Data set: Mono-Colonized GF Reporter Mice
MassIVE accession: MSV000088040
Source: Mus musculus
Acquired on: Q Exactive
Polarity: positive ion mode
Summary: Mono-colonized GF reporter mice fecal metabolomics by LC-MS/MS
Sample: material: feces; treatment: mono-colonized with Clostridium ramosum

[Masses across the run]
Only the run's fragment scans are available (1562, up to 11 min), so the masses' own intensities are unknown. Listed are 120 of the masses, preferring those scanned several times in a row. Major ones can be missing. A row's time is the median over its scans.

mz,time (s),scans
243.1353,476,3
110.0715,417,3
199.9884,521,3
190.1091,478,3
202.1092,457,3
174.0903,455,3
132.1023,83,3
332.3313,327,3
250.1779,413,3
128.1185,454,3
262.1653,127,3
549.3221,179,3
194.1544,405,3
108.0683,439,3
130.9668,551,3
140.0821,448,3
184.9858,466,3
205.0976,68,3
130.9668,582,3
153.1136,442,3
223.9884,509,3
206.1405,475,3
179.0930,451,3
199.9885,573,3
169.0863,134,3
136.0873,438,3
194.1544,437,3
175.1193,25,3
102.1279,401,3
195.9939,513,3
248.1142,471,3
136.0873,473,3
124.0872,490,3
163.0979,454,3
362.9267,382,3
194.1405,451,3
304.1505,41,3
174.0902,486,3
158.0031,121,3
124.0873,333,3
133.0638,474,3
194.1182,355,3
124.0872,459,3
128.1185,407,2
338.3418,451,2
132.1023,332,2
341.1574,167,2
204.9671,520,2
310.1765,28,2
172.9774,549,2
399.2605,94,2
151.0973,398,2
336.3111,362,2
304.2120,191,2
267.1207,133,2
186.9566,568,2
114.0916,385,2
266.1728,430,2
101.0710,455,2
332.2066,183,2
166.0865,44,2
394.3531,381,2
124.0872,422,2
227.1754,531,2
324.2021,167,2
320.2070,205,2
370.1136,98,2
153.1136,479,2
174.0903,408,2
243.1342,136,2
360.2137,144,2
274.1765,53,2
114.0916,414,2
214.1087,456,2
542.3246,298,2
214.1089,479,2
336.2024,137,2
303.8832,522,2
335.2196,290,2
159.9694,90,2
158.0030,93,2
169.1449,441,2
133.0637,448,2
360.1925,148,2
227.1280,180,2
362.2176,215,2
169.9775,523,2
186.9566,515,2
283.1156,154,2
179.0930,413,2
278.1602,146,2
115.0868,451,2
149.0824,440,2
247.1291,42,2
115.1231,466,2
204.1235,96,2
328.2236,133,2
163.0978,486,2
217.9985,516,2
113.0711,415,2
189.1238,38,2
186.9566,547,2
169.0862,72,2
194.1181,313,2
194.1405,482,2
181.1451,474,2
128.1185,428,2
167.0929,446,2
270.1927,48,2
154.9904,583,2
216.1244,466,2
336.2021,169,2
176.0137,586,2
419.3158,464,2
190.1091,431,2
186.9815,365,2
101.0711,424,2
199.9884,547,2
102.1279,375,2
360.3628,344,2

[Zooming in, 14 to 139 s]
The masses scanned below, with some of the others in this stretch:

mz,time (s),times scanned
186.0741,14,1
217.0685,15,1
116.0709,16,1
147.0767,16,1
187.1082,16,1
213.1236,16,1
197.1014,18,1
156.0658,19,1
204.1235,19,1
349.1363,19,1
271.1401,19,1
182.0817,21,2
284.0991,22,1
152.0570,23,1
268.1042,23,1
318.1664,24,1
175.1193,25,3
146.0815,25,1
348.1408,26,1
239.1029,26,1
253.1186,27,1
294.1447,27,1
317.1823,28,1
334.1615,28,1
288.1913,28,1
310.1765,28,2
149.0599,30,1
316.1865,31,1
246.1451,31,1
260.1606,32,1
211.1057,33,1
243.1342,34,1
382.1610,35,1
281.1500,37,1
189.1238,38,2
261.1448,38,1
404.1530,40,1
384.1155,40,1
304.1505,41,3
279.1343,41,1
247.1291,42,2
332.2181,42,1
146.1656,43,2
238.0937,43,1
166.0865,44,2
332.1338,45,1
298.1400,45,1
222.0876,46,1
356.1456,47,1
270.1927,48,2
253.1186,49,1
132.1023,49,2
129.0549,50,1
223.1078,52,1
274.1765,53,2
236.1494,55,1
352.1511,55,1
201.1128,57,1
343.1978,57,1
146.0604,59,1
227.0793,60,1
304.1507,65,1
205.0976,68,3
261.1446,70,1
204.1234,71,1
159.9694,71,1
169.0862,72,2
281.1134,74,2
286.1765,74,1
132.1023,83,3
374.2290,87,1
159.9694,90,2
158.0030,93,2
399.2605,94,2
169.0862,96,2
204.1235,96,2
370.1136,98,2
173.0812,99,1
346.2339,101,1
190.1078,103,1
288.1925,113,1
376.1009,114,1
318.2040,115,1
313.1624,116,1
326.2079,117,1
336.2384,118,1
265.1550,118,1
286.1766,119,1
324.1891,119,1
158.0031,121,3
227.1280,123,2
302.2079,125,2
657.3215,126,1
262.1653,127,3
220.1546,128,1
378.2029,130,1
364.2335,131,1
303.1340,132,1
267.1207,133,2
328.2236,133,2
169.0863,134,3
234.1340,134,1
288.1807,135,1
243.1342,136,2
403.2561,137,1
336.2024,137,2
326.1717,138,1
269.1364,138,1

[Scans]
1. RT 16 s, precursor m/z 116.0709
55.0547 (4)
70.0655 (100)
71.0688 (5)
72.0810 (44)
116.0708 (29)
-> C5H10NO2+; most likely C5H9NO2 as [M+H]+. No structure assigned. Confidence 0.94.
Chance of each structure for C5H9NO2 [M+H]+: Proline, O=C(O)C1CCCN1, p=0.33 | 2-imino-3-methylbutanoic acid, CC(C)C(=N)C(=O)O, p=0.04 | 2-(prop-1-enylamino)acetic acid, CC=CNCC(=O)O, p=0.03 | not listed, p=0.60
Peak formulas, by exact mass: 70.0655 C4H8N+ | 72.0810 C4H10N+ | 116.0708 C5H10NO2+ (precursor)

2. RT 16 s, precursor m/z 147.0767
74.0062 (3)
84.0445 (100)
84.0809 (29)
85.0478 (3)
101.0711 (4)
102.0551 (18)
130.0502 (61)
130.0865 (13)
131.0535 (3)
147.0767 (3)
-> C5H10N2O3, seen as [M+H]+. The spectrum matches Glutamine, N=C(O)CCC(N)C(=O)O (MSI level 2).
Peak formulas, by exact mass: 84.0445 C4H6NO+ | 101.0711 C4H9N2O+ | 102.0551 C4H8NO2+ | 130.0502 C5H8NO3+ | 147.0767 C5H11N2O3+ (precursor)

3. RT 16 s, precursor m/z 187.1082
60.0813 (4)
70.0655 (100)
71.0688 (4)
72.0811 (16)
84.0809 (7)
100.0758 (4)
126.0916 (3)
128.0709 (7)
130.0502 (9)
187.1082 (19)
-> C8H15N2O3+; most likely C8H14N2O3 as [M+H]+. No structure assigned. Confidence 0.82.
Chance of each structure for C8H14N2O3 [M+H]+: H-pro-ala-oh, CC(NC(=O)C1CCCN1)C(=O)O, p=0.38 | not listed, p=0.62
Peak formulas, by exact mass: 60.0813 C3H10N+ | 70.0655 C4H8N+ | 72.0811 C4H10N+ | 84.0809 C5H10N+ | 128.0709 C6H10NO2+ | 130.0502 C5H8NO3+ | 187.1082 C8H15N2O3+ (precursor)

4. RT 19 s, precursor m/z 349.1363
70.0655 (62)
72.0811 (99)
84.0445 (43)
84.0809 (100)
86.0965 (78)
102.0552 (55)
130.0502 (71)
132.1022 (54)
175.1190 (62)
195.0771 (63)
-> By mass alone: 132.1022 C6H14NO2+, 130.0502 C5H8NO3+, 102.0552 C4H8NO2+, 86.0965 C5H12N+, 84.0809 C5H10N+, 84.0445 C4H6NO+, 72.0811 C4H10N+, 70.0655 C4H8N+. Ranked ion formulas (unconfirmed): C12H21N4O8+, score 0.23.

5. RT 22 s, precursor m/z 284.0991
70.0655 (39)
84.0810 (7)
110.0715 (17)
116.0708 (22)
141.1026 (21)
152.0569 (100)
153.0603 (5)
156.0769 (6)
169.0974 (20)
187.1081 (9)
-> C10H14N5O5+; most likely C10H13N5O5 as [M+H]+. No structure assigned. Confidence 0.82.
Chance of each structure for C10H13N5O5 [M+H]+: Guanosine, Nc1nc2c(ncn2C2OC(CO)C(O)C2O)c(=O)[nH]1, p=0.11 | Crotonoside, Nc1nc(O)nc2c1ncn2C1OC(CO)C(O)C1O, p=0.03 | not listed, p=0.86
Peak formulas, by exact mass: 70.0655 C4H8N+ | 84.0810 C5H10N+ | 110.0715 C5H8N3+ | 116.0708 C5H10NO2+ | 141.1026 C7H13N2O+ | 152.0569 C5H6N5O+ | 156.0769 C6H10N3O2+ | 169.0974 C8H13N2O2+

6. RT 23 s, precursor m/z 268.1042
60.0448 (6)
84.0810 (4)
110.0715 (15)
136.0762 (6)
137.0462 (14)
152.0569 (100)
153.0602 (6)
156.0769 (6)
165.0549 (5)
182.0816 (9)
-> C10H14N5O4+; most likely C10H13N5O4 as [M+H]+. No structure assigned. Confidence 0.94.
Chance of each structure for C10H13N5O4 [M+H]+: 2'-Deoxyguanosine, N=c1nc(O)c2ncn(C3CC(O)C(CO)O3)c2[nH]1, p=0.14 | not listed, p=0.86
Peak formulas, by exact mass: 60.0448 C2H6NO+ | 84.0810 C5H10N+ | 110.0715 C5H8N3+ | 136.0762 C8H10NO+ | 137.0462 C5H5N4O+ | 152.0569 C5H6N5O+ | 156.0769 C6H10N3O2+

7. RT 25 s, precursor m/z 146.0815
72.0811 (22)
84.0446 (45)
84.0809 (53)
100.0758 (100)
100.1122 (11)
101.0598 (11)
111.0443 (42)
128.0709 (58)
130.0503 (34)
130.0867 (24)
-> Composition C6H12NO3+; not identified further. Confidence 1.00.
Peak formulas, by exact mass: 72.0811 C4H10N+ | 84.0446 C4H6NO+ | 84.0809 C5H10N+ | 100.0758 C5H10NO+ | 101.0598 C5H9O2+ | 111.0443 C6H7O2+ | 128.0709 C6H10NO2+ | 130.0503 C5H8NO3+

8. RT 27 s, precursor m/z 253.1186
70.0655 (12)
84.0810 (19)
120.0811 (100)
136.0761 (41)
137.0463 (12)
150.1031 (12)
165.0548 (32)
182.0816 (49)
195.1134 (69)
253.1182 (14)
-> C12H17N2O4+; most likely C12H16N2O4 as [M+H]+. No structure assigned. Confidence 0.98.
Chance of each structure for C12H16N2O4 [M+H]+: CC(N)C(=O)NC(Cc1ccc(O)cc1)C(=O)O, p=0.47 | CNCC(=O)NC(Cc1ccc(O)cc1)C(=O)O, p=0.14 | not listed, p=0.39
Peak formulas, by exact mass: 70.0655 C4H8N+ | 84.0810 C5H10N+ | 120.0811 C8H10N+ | 136.0761 C8H10NO+ | 165.0548 C9H9O3+ | 182.0816 C9H12NO3+ | 195.1134 C10H15N2O2+ | 253.1182 C12H17N2O4+ (precursor)

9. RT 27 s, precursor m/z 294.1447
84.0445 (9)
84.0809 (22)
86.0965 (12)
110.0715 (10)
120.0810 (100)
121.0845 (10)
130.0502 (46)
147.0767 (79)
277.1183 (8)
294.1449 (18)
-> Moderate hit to Phe-Gln, NC(=O)CCC(NC(=O)C(N)Cc1ccccc1)C(=O)O; C14H19N3O4 as [M+H]+. The formula is firmer than the structure.
Peak formulas, by exact mass: 84.0445 C4H6NO+ | 84.0809 C5H10N+ | 86.0965 C5H12N+ | 120.0810 C8H10N+ | 130.0502 C5H8NO3+ | 147.0767 C5H11N2O3+ | 277.1183 C14H17N2O4+ | 294.1449 C14H20N3O4+ (precursor)

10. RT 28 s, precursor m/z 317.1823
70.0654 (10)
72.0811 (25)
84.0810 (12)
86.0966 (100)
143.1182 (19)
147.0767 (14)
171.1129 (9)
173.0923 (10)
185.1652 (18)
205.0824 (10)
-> C13H25N4O5+; most likely C13H24N4O5 as [M+H]+. No structure assigned. Confidence 0.95.
Peak formulas, by exact mass: 70.0654 C4H8N+ | 72.0811 C4H10N+ | 84.0810 C5H10N+ | 86.0966 C5H12N+ | 143.1182 C7H15N2O+ | 147.0767 C5H11N2O3+ | 171.1129 C8H15N2O2+ | 173.0923 C7H13N2O3+ | 185.1652 C10H21N2O+ | 205.0824 C7H13N2O5+

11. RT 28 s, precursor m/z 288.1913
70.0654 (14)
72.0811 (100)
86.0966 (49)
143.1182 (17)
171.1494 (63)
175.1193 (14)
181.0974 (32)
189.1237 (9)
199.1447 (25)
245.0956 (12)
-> C13H26N3O4+; most likely C13H25N3O4 as [M+H]+. No structure assigned. Confidence 0.93.
Chance of each structure for C13H25N3O4 [M+H]+: Val-Val-Ala, CC(NC(=O)C(NC(=O)C(N)C(C)C)C(C)C)C(=O)O, p=0.27 | Val-Ala-Val, CC(NC(=O)C(N)C(C)C)C(=O)NC(C(=O)O)C(C)C, p=0.07 | not listed, p=0.66
Peak formulas, by exact mass: 70.0654 C4H8N+ | 72.0811 C4H10N+ | 86.0966 C5H12N+ | 143.1182 C7H15N2O+ | 171.1494 C9H19N2O+ | 189.1237 C8H17N2O3+ | 199.1447 C10H19N2O2+

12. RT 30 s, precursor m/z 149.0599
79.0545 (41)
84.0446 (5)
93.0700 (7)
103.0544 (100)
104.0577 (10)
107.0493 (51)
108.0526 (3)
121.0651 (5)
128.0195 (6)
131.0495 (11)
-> C9H9O2+; most likely C9H8O2 as [M+H]+. No structure assigned. Confidence 0.99.
Peak formulas, by exact mass: 79.0545 C6H7+ | 93.0700 C7H9+ | 103.0544 C8H7+ | 107.0493 C7H7O+ | 121.0651 C8H9O+ | 131.0495 C9H7O+

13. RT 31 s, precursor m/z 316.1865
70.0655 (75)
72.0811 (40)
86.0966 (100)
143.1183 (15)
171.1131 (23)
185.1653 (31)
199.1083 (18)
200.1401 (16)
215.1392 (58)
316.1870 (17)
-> C14H26N3O5+; most likely C14H25N3O5 as [M+H]+. No structure assigned. Confidence 0.95.
Peak formulas, by exact mass: 70.0655 C4H8N+ | 72.0811 C4H10N+ | 86.0966 C5H12N+ | 143.1183 C7H15N2O+ | 171.1131 C8H15N2O2+ | 185.1653 C10H21N2O+ | 199.1083 C9H15N2O3+ | 200.1401 C9H18N3O2+ | 215.1392 C10H19N2O3+ | 316.1870 C14H26N3O5+ (precursor)

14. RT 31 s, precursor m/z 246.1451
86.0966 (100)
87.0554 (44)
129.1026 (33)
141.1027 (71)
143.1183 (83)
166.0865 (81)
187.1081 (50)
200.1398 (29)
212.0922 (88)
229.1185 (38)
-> C10H20N3O4+; most likely C10H19N3O4 as [M+H]+. No structure assigned. Confidence 0.96.
Peak formulas, by exact mass: 86.0966 C5H12N+ | 87.0554 C3H7N2O+ | 129.1026 C6H13N2O+ | 141.1027 C7H13N2O+ | 143.1183 C7H15N2O+ | 166.0865 C9H12NO2+ | 187.1081 C8H15N2O3+ | 200.1398 C9H18N3O2+ | 229.1185 C10H17N2O4+

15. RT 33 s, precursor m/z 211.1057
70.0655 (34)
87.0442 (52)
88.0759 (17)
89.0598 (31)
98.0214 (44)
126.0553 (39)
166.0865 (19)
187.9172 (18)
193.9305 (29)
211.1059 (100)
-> C8H16N2NaO3+; most likely C8H16N2O3 as [M+Na]+. No structure assigned. This ion alone may not settle the call. Confidence 0.92.
Peak formulas, by exact mass: 70.0655 C4H8N+ | 87.0442 C4H7O2+ | 88.0759 C4H10NO+ | 89.0598 C4H9O2+ | 98.0214 C2H5NNaO2+ | 126.0553 C6H8NO2+ | 211.1059 C8H16N2NaO3+ (precursor)

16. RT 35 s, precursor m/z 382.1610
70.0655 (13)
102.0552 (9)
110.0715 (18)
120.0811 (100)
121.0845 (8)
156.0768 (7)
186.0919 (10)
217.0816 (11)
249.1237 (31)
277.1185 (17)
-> C17H24N3O7+; most likely C17H23N3O7 as [M+H]+. No structure assigned. Confidence 0.95.
Chance of each structure for C17H23N3O7 [M+H]+: Phe-Glu-Ser, NC(Cc1ccccc1)C(=O)NC(CCC(=O)O)C(=O)NC(CO)C(=O)O, p=0.24 | Glu-Phe-Ser, NC(CCC(=O)O)C(=O)NC(Cc1ccccc1)C(=O)NC(CO)C(=O)O, p=0.10 | not listed, p=0.66
Peak formulas, by exact mass: 70.0655 C4H8N+ | 102.0552 C4H8NO2+ | 110.0715 C5H8N3+ | 120.0811 C8H10N+ | 156.0768 C6H10N3O2+ | 186.0919 C12H12NO+ | 217.0816 C8H13N2O5+ | 249.1237 C13H17N2O3+ | 277.1185 C14H17N2O4+

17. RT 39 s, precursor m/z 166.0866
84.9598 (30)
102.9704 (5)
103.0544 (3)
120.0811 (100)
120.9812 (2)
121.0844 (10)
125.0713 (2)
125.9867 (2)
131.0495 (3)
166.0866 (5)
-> Composition C9H12NO2+; not identified further. May be an in-source fragment. Confidence 1.00.
Peak formulas, by exact mass: 120.0811 C8H10N+ | 166.0866 C9H12NO2+ (precursor)

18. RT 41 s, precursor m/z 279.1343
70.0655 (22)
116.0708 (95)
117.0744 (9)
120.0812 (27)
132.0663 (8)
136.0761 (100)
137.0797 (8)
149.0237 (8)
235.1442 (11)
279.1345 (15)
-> Level 2: tyrosyl-proline | C14H18N2O4 | [M+H]+ | NC(Cc1ccc(O)cc1)C(=O)N1CCCC1C(=O)O.
Peak formulas, by exact mass: 70.0655 C4H8N+ pyrrolinium (proline/pyrrolidine immonium) | 116.0708 C5H10NO2+ from *N1CCCC1C(=O)O | 120.0812 C8H10N+ phenylalanine immonium | 136.0761 C8H10NO+ tyrosine immonium | 149.0237 C8H5O3+ | 279.1345 C14H19N2O4+ (precursor)

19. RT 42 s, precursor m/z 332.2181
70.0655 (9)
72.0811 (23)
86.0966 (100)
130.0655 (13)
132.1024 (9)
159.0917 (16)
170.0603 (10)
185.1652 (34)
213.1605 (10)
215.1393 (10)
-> C15H30N3O5+; most likely C15H29N3O5 as [M+H]+. No structure assigned. Confidence 0.97.
Peak formulas, by exact mass: 70.0655 C4H8N+ | 72.0811 C4H10N+ | 86.0966 C5H12N+ | 130.0655 C9H8N+ | 132.1024 C6H14NO2+ | 159.0917 C10H11N2+ | 170.0603 C11H8NO+ | 185.1652 C10H21N2O+ | 213.1605 C11H21N2O2+ | 215.1393 C10H19N2O3+

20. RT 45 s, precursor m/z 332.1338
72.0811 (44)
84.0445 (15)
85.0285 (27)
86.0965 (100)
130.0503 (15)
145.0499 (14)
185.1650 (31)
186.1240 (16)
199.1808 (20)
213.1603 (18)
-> Composition C14H22NO8+; not identified further. Confidence 0.99.
Peak formulas, by exact mass: 85.0285 C4H5O2+ | 145.0499 C6H9O4+

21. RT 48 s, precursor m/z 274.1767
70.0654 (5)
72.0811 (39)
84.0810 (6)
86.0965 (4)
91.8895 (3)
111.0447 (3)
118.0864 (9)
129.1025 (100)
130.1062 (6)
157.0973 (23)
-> C12H24N3O4+; most likely C12H23N3O4 as [M+H]+. No structure assigned. Confidence 0.99.
Chance of each structure for C12H23N3O4 [M+H]+: Gly-Val-Val, CC(C)C(NC(=O)C(NC(=O)CN)C(C)C)C(=O)O, p=0.45 | Val-Gly-Val, CC(C)C(N)C(=O)NCC(=O)NC(C(=O)O)C(C)C, p=0.05 | not listed, p=0.50
Peak formulas, by exact mass: 70.0654 C4H8N+ | 72.0811 C4H10N+ | 84.0810 C5H10N+ | 118.0864 C5H12NO2+ | 129.1025 C6H13N2O+ | 157.0973 C7H13N2O2+

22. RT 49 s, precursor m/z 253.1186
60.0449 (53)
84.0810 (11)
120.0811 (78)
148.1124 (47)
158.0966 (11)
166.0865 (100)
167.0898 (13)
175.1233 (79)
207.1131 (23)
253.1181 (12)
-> C12H16N2O4, [M+H]+: Ser-phe or an isomer (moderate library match). C(c1ccccc1)C(NC(=O)C(N)CO)C(=O)O.
Peak formulas, by exact mass: 60.0449 C2H6NO+ | 84.0810 C5H10N+ | 120.0811 C8H10N+ | 166.0865 C9H12NO2+ | 207.1131 C11H15N2O2+ | 253.1181 C12H17N2O4+ (precursor)

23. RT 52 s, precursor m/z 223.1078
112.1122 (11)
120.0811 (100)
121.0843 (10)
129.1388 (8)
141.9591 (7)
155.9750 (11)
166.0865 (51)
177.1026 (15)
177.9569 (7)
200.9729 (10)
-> Tentative: Glycyl-L-phenylalanine (C11H14N2O3, [M+H]+), NCC(=O)NC(Cc1ccccc1)C(=O)O, or a close isomer.
Peak formulas, by exact mass: 120.0811 C8H10N+ | 166.0865 C9H12NO2+ | 177.1026 C10H13N2O+

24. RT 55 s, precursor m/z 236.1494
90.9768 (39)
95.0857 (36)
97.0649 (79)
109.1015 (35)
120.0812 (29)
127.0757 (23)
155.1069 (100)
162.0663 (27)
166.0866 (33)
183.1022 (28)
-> Best ion formula, uncertain: C10H22NO5+. Confidence 0.69.
Chance of each structure for C10H18O5 [M+NH4]+: 2-Hydroxydecanedioic acid, O=C(O)CCCCCCCC(O)C(=O)O, p=0.14 | not listed, p=0.86
Peak formulas, by exact mass: 95.0857 C7H11+ | 97.0649 C6H9O+ | 109.1015 C8H13+ | 120.0812 C8H10N+ | 127.0757 C7H11O2+ | 155.1069 C9H15O2+ | 166.0866 C9H12NO2+ | 183.1022 C10H15O3+

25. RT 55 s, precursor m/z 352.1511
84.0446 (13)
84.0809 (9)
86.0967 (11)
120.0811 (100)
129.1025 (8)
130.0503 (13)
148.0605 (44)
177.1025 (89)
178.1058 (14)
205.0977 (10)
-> [M+H]+ of C16H21N3O6; a weak lead is Gly-Phe-Glu, NCC(=O)NC(Cc1ccccc1)C(=O)NC(CCC(=O)O)C(=O)O or something close to it. Confidence 0.63. Likely class: Carboxylic acids and derivatives.
Peak formulas, by exact mass: 84.0446 C4H6NO+ | 84.0809 C5H10N+ | 86.0967 C5H12N+ | 120.0811 C8H10N+ | 129.1025 C6H13N2O+ | 130.0503 C5H8NO3+ | 148.0605 C5H10NO4+ | 177.1025 C10H13N2O+ | 205.0977 C11H13N2O2+

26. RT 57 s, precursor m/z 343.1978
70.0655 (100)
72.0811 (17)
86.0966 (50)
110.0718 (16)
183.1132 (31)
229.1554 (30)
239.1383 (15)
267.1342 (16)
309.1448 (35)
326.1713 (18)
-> [M+H]+ of C15H26N4O5; a weak lead is Asn-Pro-Ile, CCC(C)C(NC(=O)C1CCCN1C(=O)C(N)CC(N)=O)C(=O)O or something close to it. Confidence 0.52.
Chance of each structure for C15H26N4O5 [M+H]+: Asn-Pro-Ile, CCC(C)C(NC(=O)C1CCCN1C(=O)C(N)CC(N)=O)C(=O)O, p=0.13 | Asn-Pro-Leu, CC(C)CC(NC(=O)C1CCCN1C(=O)C(N)CC(N)=O)C(=O)O, p=0.08 | not listed, p=0.79
Peak formulas, by exact mass: 70.0655 C4H8N+ | 72.0811 C4H10N+ | 86.0966 C5H12N+ | 110.0718 C5H8N3+ | 183.1132 C9H15N2O2+ | 229.1554 C11H21N2O3+ | 239.1383 C12H19N2O3+ | 267.1342 C13H19N2O4+ | 326.1713 C15H24N3O5+

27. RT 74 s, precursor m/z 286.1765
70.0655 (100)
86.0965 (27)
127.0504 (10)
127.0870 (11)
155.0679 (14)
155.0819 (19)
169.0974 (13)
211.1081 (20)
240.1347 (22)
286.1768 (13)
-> C13H24N3O4+; most likely C13H23N3O4 as [M+H]+. No structure assigned. Confidence 0.97.
Peak formulas, by exact mass: 70.0655 C4H8N+ | 86.0965 C5H12N+ | 127.0504 C5H7N2O2+ | 127.0870 C6H11N2O+ | 155.0819 C7H11N2O2+ | 169.0974 C8H13N2O2+ | 211.1081 C10H15N2O3+ | 240.1347 C11H18N3O3+ | 286.1768 C13H24N3O4+ (precursor)

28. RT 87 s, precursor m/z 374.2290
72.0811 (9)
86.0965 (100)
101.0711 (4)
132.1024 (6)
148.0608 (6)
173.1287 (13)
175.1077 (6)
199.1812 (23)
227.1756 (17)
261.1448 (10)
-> [M+H]+ of C17H31N3O6; a weak lead is Ile-Ile-Glu, CCC(C)C(N)C(=O)NC(C(=O)NC(CCC(=O)O)C(=O)O)C(C)CC or something close to it. Confidence 0.51.
Chance of each structure for C17H31N3O6 [M+H]+: Ile-Ile-Glu, CCC(C)C(N)C(=O)NC(C(=O)NC(CCC(=O)O)C(=O)O)C(C)CC, p=0.16 | Leu-Leu-Glu, CC(C)CC(N)C(=O)NC(CC(C)C)C(=O)NC(CCC(=O)O)C(=O)O, p=0.10 | Ile-Leu-Glu, CCC(C)C(N)C(=O)NC(CC(C)C)C(=O)NC(CCC(=O)O)C(=O)O, p=0.07 | Leu-Ile-Glu, CCC(C)C(NC(=O)C(N)CC(C)C)C(=O)NC(CCC(=O)O)C(=O)O, p=0.05 | not listed, p=0.62
Peak formulas, by exact mass: 72.0811 C4H10N+ | 86.0965 C5H12N+ | 101.0711 C4H9N2O+ | 132.1024 C6H14NO2+ | 148.0608 C5H10NO4+ | 173.1287 C8H17N2O2+ | 175.1077 C7H15N2O3+ | 199.1812 C11H23N2O+ | 227.1756 C12H23N2O2+ | 261.1448 C11H21N2O5+

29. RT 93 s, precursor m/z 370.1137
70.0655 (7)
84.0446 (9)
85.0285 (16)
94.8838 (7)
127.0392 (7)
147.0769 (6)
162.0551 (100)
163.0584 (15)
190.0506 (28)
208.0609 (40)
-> C16H20NO9+; most likely C16H19NO9 as [M+H]+. No structure assigned. Confidence 0.97.
Chance of each structure for C16H19NO9 [M+H]+: 7-hydroxy-2-oxindole-3-acetic acid beta-glucoside, O=C(O)CC1C(=O)Nc2c(OC3OC(CO)C(O)C(O)C3O)cccc21, p=0.14 | not listed, p=0.86
Peak formulas, by exact mass: 70.0655 C4H8N+ | 84.0446 C4H6NO+ | 85.0285 C4H5O2+ | 127.0392 C6H7O3+ | 162.0551 C9H8NO2+ | 190.0506 C10H8NO3+ | 208.0609 C10H10NO4+

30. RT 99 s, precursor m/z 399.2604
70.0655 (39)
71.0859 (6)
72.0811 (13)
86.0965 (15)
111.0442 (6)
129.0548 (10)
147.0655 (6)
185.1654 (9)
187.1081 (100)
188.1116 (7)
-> C19H35N4O5+; most likely C19H34N4O5 as [M+H]+. No structure assigned. Confidence 0.96.
Chance of each structure for C19H34N4O5 [M+H]+: CC(C)CC(N)C(=O)NC(C(=O)N1CCCC1C(=O)NC(C)C(=O)O)C(C)C (in silico), p=0.06 | CCC(C)C(N)C(=O)NC(C(=O)N1CCCC1C(=O)NC(C)C(=O)O)C(C)C (in silico), p=0.04 | CCC(C)C(NC(=O)C(N)C(C)C)C(=O)N1CCCC1C(=O)NC(C)C(=O)O (in silico), p=0.04 | not listed, p=0.86
Peak formulas, by exact mass: 70.0655 C4H8N+ | 71.0859 C5H11+ | 72.0811 C4H10N+ | 86.0965 C5H12N+ | 111.0442 C6H7O2+ | 129.0548 C6H9O3+ | 147.0655 C6H11O4+ | 185.1654 C10H21N2O+ | 187.1081 C8H15N2O3+

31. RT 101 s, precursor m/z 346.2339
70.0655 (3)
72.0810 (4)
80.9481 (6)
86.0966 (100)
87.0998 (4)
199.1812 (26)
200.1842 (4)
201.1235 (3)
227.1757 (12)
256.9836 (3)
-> C16H32N3O5+; most likely C16H31N3O5 as [M+H]+. No structure assigned. Confidence 0.96.
Peak formulas, by exact mass: 72.0810 C4H10N+ | 86.0966 C5H12N+ | 199.1812 C11H23N2O+ | 227.1757 C12H23N2O2+

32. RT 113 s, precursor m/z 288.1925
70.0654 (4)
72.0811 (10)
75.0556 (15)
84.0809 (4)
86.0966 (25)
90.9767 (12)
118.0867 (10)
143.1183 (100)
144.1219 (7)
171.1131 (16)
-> C13H26N3O4+; most likely C13H25N3O4 as [M+H]+. No structure assigned. Confidence 0.96.
Chance of each structure for C13H25N3O4 [M+H]+: Gly-Ile-Val, CCC(C)C(NC(=O)CN)C(=O)NC(C(=O)O)C(C)C, p=0.23 | Gly-Leu-Val, CC(C)CC(NC(=O)CN)C(=O)NC(C(=O)O)C(C)C, p=0.07 | not listed, p=0.70
Peak formulas, by exact mass: 72.0811 C4H10N+ | 75.0556 C2H7N2O+ | 86.0966 C5H12N+ | 118.0867 C5H12NO2+ | 143.1183 C7H15N2O+ | 171.1131 C8H15N2O2+

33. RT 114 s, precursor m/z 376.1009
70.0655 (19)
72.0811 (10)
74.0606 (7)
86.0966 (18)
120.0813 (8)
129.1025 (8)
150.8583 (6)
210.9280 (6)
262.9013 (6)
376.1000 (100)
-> By mass alone: 129.1025 C6H13N2O+, 120.0813 C8H10N+, 86.0966 C5H12N+, 74.0606 C3H8NO+, 72.0811 C4H10N+, 70.0655 C4H8N+.

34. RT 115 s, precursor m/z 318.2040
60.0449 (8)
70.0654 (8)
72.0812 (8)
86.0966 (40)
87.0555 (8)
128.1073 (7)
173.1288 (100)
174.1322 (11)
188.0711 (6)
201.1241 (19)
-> C14H28N3O5+; most likely C14H27N3O5 as [M+H]+. No structure assigned. Confidence 0.98. Likely class: Carboxylic acids and derivatives.
Chance of each structure for C14H27N3O5 [M+H]+: Ser-Ile-Val, CCC(C)C(NC(=O)C(N)CO)C(=O)NC(C(=O)O)C(C)C, p=0.35 | Ser-Leu-Val, CC(C)CC(NC(=O)C(N)CO)C(=O)NC(C(=O)O)C(C)C, p=0.11 | not listed, p=0.54
Peak formulas, by exact mass: 60.0449 C2H6NO+ | 70.0654 C4H8N+ | 72.0812 C4H10N+ | 86.0966 C5H12N+ | 87.0555 C3H7N2O+ | 128.1073 C7H14NO+ | 173.1288 C8H17N2O2+ | 201.1241 C9H17N2O3+

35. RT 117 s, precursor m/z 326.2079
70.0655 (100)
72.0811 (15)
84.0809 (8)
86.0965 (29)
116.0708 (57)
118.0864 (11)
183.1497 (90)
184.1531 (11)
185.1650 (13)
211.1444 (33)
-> C16H28N3O4+; most likely C16H27N3O4 as [M+H]+. No structure assigned. Confidence 0.96.
Chance of each structure for C16H27N3O4 [M+H]+: Pro-Leu-Pro, CC(C)CC(NC(=O)C1CCCN1)C(=O)N1CCCC1C(=O)O, p=0.21 | Pro-Ile-Pro, CCC(C)C(NC(=O)C1CCCN1)C(=O)N1CCCC1C(=O)O, p=0.18 | not listed, p=0.61
Peak formulas, by exact mass: 70.0655 C4H8N+ | 72.0811 C4H10N+ | 84.0809 C5H10N+ | 86.0965 C5H12N+ | 116.0708 C5H10NO2+ | 118.0864 C5H12NO2+ | 183.1497 C10H19N2O+ | 185.1650 C10H21N2O+ | 211.1444 C11H19N2O2+

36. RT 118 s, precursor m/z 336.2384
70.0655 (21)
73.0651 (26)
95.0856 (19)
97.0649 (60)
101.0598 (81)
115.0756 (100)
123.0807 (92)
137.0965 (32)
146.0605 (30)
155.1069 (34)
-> Composition C16H34NO6+; not identified further. Confidence 0.94.
Peak formulas, by exact mass: 73.0651 C4H9O+ | 95.0856 C7H11+ | 97.0649 C6H9O+ | 101.0598 C5H9O2+ | 115.0756 C6H11O2+ | 123.0807 C8H11O+ | 137.0965 C9H13O+ | 155.1069 C9H15O2+

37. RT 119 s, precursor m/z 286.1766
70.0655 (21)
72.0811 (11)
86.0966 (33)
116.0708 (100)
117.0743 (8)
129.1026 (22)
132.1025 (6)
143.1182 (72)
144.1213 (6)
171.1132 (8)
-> [M+H]+ of C13H23N3O4; a weak lead is Gly-Ile-Pro, CCC(C)C(NC(=O)CN)C(=O)N1CCCC1C(=O)O or something close to it. Confidence 0.50.
Peak formulas, by exact mass: 70.0655 C4H8N+ | 72.0811 C4H10N+ | 86.0966 C5H12N+ | 116.0708 C5H10NO2+ | 129.1026 C6H13N2O+ | 132.1025 C6H14NO2+ | 143.1182 C7H15N2O+ | 171.1132 C8H15N2O2+

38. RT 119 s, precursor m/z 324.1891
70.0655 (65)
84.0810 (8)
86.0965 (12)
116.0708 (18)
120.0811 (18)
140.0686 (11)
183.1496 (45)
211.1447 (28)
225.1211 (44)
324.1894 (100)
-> C14H27N3NaO4+; most likely C14H27N3O4 as [M+Na]+. No structure assigned. This ion alone may not settle the call. Confidence 0.71.
Peak formulas, by exact mass: 70.0655 C4H8N+ | 84.0810 C5H10N+ | 86.0965 C5H12N+ | 116.0708 C5H10NO2+ | 120.0811 C8H10N+ | 140.0686 C5H11NNaO2+ | 183.1496 C10H19N2O+ | 211.1447 C11H19N2O2+ | 225.1211 C9H18N2NaO3+ | 324.1894 C14H27N3NaO4+ (precursor)

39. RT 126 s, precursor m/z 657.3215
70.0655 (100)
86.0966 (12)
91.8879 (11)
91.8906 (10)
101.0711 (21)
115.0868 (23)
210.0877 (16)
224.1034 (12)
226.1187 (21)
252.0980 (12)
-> C27H45N8O11+; most likely C27H44N8O11 as [M+H]+. No structure assigned. Confidence 0.90.
Peak formulas, by exact mass: 70.0655 C4H8N+ | 86.0966 C5H12N+ | 101.0711 C4H9N2O+ | 115.0868 C5H11N2O+ | 210.0877 C9H12N3O3+ | 224.1034 C10H14N3O3+ | 226.1187 C10H16N3O3+ | 252.0980 C11H14N3O4+

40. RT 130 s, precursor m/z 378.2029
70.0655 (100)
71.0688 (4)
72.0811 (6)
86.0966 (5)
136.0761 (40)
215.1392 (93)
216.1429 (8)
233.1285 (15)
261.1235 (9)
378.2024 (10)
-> [M+H]+ of C19H27N3O5; a weak lead is Tyr-Pro-Val, CC(C)C(NC(=O)C1CCCN1C(=O)C(N)Cc1ccc(O)cc1)C(=O)O or something close to it. Confidence 0.70. Likely class: Carboxylic acids and derivatives.
Peak formulas, by exact mass: 70.0655 C4H8N+ | 72.0811 C4H10N+ | 86.0966 C5H12N+ | 136.0761 C8H10NO+ | 215.1392 C10H19N2O3+ | 233.1285 C13H17N2O2+ | 261.1235 C14H17N2O3+ | 378.2024 C19H28N3O5+ (precursor)

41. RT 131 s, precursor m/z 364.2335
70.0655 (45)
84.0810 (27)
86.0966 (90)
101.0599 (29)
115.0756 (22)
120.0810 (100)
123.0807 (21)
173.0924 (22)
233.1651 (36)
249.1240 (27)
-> Composition C17H34NO7+; not identified further. A better scan would help confirm this. Confidence 0.93.
Peak formulas, by exact mass: 101.0599 C5H9O2+ | 115.0756 C6H11O2+ | 123.0807 C8H11O+

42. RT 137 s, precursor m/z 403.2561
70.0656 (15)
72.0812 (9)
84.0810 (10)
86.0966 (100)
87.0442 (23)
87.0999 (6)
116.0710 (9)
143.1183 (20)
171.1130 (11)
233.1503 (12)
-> C18H35N4O6+; most likely C18H34N4O6 as [M+H]+. No structure assigned. Confidence 0.96.
Peak formulas, by exact mass: 70.0656 C4H8N+ | 72.0812 C4H10N+ | 84.0810 C5H10N+ | 86.0966 C5H12N+ | 87.0442 C4H7O2+ | 116.0710 C5H10NO2+ | 143.1183 C7H15N2O+ | 171.1130 C8H15N2O2+ | 233.1503 C10H21N2O4+

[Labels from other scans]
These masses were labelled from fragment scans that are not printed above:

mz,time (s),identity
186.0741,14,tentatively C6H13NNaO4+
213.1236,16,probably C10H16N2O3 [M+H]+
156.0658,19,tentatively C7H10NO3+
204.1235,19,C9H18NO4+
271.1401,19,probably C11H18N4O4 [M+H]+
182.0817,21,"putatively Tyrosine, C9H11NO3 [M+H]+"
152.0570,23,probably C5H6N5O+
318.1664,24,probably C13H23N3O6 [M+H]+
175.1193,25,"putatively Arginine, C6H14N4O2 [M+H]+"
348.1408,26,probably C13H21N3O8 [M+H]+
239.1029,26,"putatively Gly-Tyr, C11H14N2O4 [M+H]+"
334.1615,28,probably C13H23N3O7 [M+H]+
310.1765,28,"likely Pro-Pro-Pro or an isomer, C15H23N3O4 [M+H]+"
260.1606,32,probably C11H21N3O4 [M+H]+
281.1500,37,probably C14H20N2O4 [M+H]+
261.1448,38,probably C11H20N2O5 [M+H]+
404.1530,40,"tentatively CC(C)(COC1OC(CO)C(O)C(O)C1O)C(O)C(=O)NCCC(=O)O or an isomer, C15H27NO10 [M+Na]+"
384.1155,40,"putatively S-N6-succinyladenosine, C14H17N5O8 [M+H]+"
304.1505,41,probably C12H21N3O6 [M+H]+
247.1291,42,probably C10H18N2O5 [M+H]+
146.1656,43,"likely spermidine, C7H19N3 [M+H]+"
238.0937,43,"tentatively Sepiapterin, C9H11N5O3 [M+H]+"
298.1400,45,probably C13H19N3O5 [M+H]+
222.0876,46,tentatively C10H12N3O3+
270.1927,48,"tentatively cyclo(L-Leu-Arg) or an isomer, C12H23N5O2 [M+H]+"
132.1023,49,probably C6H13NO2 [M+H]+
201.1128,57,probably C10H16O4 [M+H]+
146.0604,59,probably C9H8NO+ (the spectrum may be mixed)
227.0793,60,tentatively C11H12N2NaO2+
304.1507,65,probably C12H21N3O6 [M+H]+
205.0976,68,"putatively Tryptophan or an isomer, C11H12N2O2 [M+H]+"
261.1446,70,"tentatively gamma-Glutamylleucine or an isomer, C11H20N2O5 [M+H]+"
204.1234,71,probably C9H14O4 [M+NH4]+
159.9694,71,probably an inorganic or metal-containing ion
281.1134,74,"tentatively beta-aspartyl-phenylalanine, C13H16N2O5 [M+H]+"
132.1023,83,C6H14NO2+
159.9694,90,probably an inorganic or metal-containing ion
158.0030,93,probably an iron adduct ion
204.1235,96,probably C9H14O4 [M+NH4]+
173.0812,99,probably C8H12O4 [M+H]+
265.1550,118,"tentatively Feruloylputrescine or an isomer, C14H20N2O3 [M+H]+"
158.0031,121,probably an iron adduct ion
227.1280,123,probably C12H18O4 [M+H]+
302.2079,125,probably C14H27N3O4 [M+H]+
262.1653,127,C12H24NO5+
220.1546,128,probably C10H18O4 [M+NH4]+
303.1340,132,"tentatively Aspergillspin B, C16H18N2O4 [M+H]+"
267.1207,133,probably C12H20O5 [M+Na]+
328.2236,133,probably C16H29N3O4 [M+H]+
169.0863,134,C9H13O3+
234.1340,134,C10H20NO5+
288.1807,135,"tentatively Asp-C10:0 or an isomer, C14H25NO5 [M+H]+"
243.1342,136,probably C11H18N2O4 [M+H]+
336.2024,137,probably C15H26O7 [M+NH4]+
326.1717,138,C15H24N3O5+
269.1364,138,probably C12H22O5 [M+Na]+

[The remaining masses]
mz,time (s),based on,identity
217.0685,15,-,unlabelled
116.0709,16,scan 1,probably C5H9NO2 [M+H]+
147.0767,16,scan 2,"putatively Glutamine, C5H10N2O3 [M+H]+"
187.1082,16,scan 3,probably C8H14N2O3 [M+H]+
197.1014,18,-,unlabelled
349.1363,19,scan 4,unlabelled
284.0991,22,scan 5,probably C10H13N5O5 [M+H]+
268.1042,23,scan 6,probably C10H13N5O4 [M+H]+
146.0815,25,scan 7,C6H12NO3+
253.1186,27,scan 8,probably C12H16N2O4 [M+H]+
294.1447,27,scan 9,"tentatively Phe-Gln or an isomer, C14H19N3O4 [M+H]+"
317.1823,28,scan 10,probably C13H24N4O5 [M+H]+
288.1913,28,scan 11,probably C13H25N3O4 [M+H]+
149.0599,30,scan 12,probably C9H8O2 [M+H]+
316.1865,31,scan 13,probably C14H25N3O5 [M+H]+
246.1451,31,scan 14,probably C10H19N3O4 [M+H]+
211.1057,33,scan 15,probably C8H16N2O3 [M+Na]+
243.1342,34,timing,probably [M+H-NH3]+ of the molecule that gives 260.1606 (C11H21N3O4)
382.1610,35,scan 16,probably C17H23N3O7 [M+H]+
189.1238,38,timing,probably [M+H]+ of the molecule that gives 211.1057 (C8H16N2O3)
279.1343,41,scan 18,"putatively tyrosyl-proline, C14H18N2O4 [M+H]+"
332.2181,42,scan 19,probably C15H29N3O5 [M+H]+
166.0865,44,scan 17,C9H12NO2+
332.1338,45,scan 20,C14H22NO8+
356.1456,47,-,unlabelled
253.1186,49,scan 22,"tentatively Ser-phe or an isomer, C12H16N2O4 [M+H]+"
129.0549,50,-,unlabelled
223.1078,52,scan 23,"tentatively Glycyl-L-phenylalanine or an isomer, C11H14N2O3 [M+H]+"
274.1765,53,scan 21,probably C12H23N3O4 [M+H]+
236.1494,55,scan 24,tentatively C10H22NO5+
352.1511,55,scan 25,"tentatively Gly-Phe-Glu or an isomer, C16H21N3O6 [M+H]+"
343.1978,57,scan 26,"tentatively Asn-Pro-Ile or an isomer, C15H26N4O5 [M+H]+"
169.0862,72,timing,probably [M+H-H2O]+ of the molecule that gives 204.1234 (C9H14O4)
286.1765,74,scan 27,probably C13H23N3O4 [M+H]+
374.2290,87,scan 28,"tentatively Ile-Ile-Glu or an isomer, C17H31N3O6 [M+H]+"
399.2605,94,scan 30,probably C19H34N4O5 [M+H]+
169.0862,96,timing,probably [M+H-H2O]+ of the molecule that gives 204.1235 (C9H14O4)
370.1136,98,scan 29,probably C16H19NO9 [M+H]+
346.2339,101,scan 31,probably C16H31N3O5 [M+H]+
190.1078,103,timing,probably [M+NH4]+ of the molecule that gives 173.0812 (C8H12O4)
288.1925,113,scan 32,probably C13H25N3O4 [M+H]+
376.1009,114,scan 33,unlabelled
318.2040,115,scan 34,probably C14H27N3O5 [M+H]+
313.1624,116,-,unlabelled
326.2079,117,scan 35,probably C16H27N3O4 [M+H]+
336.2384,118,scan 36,C16H34NO6+
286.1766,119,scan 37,"tentatively Gly-Ile-Pro or an isomer, C13H23N3O4 [M+H]+"
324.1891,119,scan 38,probably C14H27N3O4 [M+Na]+
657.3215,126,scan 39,probably C27H44N8O11 [M+H]+
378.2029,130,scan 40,"tentatively Tyr-Pro-Val or an isomer, C19H27N3O5 [M+H]+"
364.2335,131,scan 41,probably C17H34NO7+
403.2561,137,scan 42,probably C18H34N4O6 [M+H]+

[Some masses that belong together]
- At 32 s, 2 masses probably come from one molecule, C11H21N3O4: 260.1606 [M+H]+ and 243.1342 [M+H-NH3]+.
- At 33 s, 2 masses probably come from one molecule, C8H16N2O3: 211.1057 [M+Na]+ and 189.1238 [M+H]+.
- At 71 s, 2 masses probably come from one molecule, C9H14O4: 204.1234 [M+NH4]+ and 169.0862 [M+H-H2O]+.
- At 96 s, 2 masses probably come from one molecule, C9H14O4: 204.1235 [M+NH4]+ and 169.0862 [M+H-H2O]+.
- At 99 s, 2 masses probably come from one molecule, C8H12O4: 173.0812 [M+H]+ and 190.1078 [M+NH4]+.